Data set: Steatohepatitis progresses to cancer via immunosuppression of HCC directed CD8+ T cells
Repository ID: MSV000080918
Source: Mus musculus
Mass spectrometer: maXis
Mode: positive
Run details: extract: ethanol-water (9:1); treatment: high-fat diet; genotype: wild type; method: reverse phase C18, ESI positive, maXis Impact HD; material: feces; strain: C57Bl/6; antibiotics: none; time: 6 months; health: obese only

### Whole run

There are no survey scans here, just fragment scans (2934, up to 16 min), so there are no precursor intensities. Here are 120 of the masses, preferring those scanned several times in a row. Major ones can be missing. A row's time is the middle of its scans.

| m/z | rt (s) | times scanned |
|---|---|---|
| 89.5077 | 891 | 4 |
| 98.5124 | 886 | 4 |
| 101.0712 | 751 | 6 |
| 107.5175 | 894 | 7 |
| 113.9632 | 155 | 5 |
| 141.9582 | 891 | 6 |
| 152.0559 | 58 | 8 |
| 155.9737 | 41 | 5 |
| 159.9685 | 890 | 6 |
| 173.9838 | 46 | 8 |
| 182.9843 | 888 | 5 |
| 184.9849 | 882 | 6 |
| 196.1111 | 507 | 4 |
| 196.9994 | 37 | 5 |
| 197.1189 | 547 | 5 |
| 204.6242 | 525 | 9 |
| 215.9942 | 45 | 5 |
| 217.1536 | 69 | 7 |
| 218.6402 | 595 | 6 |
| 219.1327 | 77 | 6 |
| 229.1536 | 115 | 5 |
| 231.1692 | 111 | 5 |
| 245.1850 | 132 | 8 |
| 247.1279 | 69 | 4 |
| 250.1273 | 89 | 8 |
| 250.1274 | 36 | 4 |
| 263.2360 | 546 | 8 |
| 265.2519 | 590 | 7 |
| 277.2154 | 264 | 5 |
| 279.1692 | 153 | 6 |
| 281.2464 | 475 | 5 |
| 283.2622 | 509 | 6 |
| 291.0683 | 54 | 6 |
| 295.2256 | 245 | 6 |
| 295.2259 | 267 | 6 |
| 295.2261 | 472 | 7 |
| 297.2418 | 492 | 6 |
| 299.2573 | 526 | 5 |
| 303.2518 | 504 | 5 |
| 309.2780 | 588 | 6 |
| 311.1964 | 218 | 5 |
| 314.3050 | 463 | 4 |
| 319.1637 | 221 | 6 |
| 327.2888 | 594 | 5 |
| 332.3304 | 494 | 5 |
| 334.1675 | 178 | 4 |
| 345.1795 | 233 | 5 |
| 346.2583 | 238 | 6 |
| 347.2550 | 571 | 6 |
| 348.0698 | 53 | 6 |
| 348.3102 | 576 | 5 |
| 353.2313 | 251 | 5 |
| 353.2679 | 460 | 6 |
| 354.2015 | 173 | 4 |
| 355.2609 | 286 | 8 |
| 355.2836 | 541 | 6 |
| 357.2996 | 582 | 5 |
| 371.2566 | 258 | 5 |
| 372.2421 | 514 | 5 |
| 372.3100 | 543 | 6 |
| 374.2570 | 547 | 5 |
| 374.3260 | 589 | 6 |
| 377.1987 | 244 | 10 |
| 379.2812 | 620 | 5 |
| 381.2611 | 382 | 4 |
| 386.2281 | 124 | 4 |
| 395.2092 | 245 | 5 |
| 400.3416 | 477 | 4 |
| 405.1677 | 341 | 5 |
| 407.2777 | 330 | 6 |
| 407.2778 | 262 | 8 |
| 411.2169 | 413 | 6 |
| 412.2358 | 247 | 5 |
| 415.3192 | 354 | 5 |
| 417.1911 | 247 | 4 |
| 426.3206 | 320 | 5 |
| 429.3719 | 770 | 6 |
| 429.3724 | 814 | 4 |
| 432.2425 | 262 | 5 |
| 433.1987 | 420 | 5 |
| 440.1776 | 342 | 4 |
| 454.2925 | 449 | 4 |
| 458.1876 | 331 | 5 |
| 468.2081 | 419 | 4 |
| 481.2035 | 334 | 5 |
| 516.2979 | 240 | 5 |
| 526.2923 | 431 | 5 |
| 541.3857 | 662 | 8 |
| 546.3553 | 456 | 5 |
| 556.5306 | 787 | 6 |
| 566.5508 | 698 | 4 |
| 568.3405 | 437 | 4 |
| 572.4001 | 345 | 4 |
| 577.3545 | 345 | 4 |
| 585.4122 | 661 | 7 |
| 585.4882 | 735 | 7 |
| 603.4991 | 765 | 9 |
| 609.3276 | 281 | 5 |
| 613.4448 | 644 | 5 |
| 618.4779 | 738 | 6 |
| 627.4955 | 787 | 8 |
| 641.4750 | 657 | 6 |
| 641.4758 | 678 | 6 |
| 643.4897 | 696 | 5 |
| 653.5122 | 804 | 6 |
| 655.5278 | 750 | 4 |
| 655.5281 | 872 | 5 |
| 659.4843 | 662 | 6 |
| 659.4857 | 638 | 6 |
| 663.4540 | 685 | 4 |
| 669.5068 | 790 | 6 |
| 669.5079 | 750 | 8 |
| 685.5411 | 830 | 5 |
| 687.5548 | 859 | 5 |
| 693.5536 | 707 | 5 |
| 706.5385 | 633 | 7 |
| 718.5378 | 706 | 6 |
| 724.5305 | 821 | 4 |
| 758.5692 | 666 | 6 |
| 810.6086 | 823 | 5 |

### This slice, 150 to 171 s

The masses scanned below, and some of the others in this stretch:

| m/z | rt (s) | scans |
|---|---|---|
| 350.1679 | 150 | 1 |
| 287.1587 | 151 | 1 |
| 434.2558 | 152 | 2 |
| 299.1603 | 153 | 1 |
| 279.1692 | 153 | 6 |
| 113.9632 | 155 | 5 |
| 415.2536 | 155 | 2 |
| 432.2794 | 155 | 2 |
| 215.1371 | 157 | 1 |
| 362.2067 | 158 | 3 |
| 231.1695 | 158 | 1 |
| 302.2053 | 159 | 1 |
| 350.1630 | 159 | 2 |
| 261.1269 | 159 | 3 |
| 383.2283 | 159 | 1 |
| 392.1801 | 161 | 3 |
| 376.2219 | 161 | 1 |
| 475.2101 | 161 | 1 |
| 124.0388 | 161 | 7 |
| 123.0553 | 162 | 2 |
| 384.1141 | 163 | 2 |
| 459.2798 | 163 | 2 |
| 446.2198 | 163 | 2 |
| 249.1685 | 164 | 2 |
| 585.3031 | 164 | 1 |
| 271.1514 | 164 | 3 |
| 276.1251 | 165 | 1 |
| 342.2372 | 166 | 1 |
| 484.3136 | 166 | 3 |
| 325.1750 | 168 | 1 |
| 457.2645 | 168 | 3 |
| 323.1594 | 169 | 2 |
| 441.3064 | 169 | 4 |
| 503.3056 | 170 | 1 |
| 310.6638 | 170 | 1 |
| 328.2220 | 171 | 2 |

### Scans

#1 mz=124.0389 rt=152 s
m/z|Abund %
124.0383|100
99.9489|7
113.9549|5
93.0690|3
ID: Ion formula probably C6H6NO2+.

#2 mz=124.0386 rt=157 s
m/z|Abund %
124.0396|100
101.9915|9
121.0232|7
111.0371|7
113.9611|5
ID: Ion formula probably C6H6NO2+. A better scan would help confirm this.

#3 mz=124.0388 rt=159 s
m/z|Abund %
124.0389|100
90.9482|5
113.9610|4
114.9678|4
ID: Ion formula probably C6H6NO2+.

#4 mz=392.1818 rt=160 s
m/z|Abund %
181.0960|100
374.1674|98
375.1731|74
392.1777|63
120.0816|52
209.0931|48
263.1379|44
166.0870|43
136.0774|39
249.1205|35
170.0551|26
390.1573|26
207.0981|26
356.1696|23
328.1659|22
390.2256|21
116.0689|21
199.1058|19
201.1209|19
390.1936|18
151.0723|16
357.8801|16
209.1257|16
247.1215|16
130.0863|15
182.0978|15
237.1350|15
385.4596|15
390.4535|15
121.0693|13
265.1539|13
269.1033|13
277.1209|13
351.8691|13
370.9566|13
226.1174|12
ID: Losses from the precursor: CH2O2 + H2O to 328.1659, C5H7NO3 to 263.1379. Fragments with one fitting formula: 170.0551 C6H8N3O3+, 130.0863 C6H12NO2+. No formula scored well. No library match.

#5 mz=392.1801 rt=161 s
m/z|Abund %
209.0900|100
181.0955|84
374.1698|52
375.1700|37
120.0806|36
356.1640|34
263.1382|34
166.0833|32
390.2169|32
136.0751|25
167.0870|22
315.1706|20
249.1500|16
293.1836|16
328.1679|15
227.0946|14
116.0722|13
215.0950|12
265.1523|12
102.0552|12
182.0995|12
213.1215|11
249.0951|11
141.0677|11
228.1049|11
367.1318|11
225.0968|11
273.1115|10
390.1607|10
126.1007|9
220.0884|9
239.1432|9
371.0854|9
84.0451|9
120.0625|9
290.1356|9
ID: Ion formula probably C19H26N3O6+. A better scan would help confirm this.

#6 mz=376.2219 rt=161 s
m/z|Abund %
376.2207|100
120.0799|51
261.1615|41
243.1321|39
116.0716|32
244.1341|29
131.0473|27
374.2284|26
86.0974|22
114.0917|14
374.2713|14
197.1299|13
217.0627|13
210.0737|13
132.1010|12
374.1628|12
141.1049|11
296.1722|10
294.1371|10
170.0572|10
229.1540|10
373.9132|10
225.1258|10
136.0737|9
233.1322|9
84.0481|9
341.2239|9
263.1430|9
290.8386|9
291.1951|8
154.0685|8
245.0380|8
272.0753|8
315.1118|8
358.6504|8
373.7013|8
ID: C20H30N3O4+; most likely C20H29N3O4 as [M+H]+. No structure assigned.

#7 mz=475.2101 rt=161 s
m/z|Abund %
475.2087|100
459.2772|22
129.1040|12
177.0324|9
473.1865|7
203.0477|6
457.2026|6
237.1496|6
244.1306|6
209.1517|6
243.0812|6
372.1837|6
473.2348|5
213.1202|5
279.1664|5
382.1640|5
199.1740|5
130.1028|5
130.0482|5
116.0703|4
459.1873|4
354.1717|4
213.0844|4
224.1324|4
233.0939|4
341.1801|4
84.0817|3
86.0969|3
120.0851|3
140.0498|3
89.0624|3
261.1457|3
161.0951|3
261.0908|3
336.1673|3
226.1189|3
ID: Fragments with one fitting formula: 140.0498 C10H6N+, 116.0703 C5H10NO2+, 86.0969 C5H12N+. Possible markers: 86.0969 (leucine or isoleucine immonium). No formula scored well. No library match.

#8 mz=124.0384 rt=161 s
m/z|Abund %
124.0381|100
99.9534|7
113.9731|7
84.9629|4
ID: Ion formula probably C6H6NO2+. A better scan would help confirm this.

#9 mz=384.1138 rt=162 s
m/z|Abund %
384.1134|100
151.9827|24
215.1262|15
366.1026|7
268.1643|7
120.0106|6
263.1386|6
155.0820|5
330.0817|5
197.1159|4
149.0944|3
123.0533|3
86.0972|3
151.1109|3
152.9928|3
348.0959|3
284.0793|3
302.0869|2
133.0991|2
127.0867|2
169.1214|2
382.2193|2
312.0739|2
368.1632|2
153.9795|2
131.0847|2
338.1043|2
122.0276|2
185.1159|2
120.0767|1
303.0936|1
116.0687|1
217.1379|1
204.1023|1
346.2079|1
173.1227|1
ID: Losses from the precursor: H2O to 366.1026, 3 H2O to 330.0817. Fragments with one fitting formula: 131.0847 C10H11+, 127.0867 C6H11N2O+. Tentative formulas, best first: C17H19N3NaO6+ 0.09. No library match.

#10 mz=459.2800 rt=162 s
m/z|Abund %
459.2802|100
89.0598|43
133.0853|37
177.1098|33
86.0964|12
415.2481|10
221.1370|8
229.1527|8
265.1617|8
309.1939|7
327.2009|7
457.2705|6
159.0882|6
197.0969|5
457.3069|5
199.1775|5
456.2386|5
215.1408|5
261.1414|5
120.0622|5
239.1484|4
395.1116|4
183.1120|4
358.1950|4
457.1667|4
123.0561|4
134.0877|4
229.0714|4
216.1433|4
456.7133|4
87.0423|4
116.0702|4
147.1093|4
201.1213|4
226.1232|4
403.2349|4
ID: Fragments with one fitting formula: 116.0702 C5H10NO2+, 89.0598 C4H9O2+, 86.0964 C5H12N+. Possible markers: 89.0598 (polyethylene glycol unit), 86.0964 (leucine or isoleucine immonium). No formula scored well. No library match.

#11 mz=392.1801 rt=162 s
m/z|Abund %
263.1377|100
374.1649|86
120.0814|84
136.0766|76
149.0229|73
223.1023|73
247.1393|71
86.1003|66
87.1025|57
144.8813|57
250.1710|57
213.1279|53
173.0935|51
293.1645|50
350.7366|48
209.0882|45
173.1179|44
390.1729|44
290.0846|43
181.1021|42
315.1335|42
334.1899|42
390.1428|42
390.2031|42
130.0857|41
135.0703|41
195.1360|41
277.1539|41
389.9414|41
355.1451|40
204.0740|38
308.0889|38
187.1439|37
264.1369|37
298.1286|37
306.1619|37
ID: Ion formula probably C19H26N3O6+. A better scan would help confirm this.

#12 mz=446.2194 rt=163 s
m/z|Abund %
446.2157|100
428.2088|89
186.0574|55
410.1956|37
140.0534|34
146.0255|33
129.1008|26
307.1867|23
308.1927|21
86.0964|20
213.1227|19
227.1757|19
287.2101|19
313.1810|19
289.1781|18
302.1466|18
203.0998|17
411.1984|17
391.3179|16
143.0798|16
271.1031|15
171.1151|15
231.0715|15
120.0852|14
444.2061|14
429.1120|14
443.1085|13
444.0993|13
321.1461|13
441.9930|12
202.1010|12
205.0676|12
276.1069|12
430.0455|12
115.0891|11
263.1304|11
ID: Losses from the precursor: H2O to 428.2088. Fragments with one fitting formula: 86.0964 C5H12N+. Possible markers: 86.0964 (leucine or isoleucine immonium). No formula scored well. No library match.

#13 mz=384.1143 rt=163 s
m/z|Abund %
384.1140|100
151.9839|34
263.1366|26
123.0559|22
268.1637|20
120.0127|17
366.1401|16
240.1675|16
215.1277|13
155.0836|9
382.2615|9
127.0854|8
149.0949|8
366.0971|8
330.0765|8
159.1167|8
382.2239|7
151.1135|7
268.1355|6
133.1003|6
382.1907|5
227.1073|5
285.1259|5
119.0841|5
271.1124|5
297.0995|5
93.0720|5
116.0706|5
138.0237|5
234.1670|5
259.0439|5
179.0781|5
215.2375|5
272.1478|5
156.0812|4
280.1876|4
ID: Fragments with one fitting formula: 159.1167 C12H15+, 156.0812 C11H10N+, 133.1003 C10H13+, 116.0706 C5H10NO2+. No formula scored well. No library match.

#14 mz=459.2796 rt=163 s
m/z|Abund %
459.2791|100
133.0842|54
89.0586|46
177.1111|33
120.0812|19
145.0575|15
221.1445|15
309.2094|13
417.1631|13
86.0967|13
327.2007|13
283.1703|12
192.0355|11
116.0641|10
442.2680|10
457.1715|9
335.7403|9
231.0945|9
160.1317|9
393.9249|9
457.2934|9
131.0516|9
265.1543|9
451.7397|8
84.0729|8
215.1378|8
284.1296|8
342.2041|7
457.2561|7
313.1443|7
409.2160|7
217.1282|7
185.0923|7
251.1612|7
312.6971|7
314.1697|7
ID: Fragments with one fitting formula: 120.0812 C8H10N+, 89.0586 C4H9O2+, 86.0967 C5H12N+. Possible markers: 120.0812 (phenylalanine immonium), 89.0586 (polyethylene glycol unit), 86.0967 (leucine or isoleucine immonium). No formula scored well. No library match.

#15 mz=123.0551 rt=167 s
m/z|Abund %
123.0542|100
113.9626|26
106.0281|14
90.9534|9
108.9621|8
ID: C6H7N2O+; most likely C6H6N2O as [M+H]+. No structure assigned.

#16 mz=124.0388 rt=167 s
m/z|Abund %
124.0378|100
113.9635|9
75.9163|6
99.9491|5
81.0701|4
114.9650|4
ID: Ion formula probably C6H6NO2+.

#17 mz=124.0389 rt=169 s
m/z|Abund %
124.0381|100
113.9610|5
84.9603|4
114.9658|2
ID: Composition C6H6NO2+; not identified further.

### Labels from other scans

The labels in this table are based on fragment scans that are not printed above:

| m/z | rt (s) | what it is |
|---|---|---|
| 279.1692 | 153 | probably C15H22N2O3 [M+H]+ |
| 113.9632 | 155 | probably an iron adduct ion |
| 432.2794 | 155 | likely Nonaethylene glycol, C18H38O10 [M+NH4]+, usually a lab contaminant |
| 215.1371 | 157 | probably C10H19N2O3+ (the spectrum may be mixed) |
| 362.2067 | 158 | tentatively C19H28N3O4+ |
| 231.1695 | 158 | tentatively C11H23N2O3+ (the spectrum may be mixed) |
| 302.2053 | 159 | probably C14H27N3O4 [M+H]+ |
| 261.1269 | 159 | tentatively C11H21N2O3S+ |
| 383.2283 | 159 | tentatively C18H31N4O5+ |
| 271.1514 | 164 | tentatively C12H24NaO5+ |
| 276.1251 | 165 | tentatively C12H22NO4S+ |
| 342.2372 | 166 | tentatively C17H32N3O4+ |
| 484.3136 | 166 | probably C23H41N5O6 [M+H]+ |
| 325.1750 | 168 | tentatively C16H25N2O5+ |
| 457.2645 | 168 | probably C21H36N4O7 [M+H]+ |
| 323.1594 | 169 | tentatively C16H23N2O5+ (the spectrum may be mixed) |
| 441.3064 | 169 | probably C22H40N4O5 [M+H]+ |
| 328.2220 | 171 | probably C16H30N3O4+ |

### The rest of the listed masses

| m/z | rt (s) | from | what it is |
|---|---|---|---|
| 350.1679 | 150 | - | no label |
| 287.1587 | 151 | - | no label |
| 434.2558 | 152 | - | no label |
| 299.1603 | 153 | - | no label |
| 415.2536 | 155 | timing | probably [M+H]+ of the molecule that gives 432.2794 (likely Nonaethylene glycol), usually a lab contaminant |
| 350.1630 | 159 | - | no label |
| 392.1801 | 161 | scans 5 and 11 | tentatively C19H26N3O6+ |
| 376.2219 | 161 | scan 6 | probably C20H29N3O4 [M+H]+ |
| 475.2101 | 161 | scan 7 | no label |
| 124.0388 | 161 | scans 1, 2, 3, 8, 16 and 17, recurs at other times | tentatively C6H6NO2+ (perhaps background, or a peak's tail) |
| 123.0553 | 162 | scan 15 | probably C6H6N2O [M+H]+ |
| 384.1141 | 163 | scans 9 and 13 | no label |
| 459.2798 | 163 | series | probably an ethoxylated polymer, in a series 44.026 Da apart in neutral mass |
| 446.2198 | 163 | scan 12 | no label |
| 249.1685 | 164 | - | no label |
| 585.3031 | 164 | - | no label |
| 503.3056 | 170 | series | probably an ethoxylated polymer, in a series 44.026 Da apart in neutral mass |
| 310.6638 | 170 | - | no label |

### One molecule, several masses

- At 155 s, 2 masses probably come from one molecule, likely Nonaethylene glycol (C18H38O10), usually a lab contaminant: 432.2794 [M+NH4]+ and 415.2536 [M+H]+.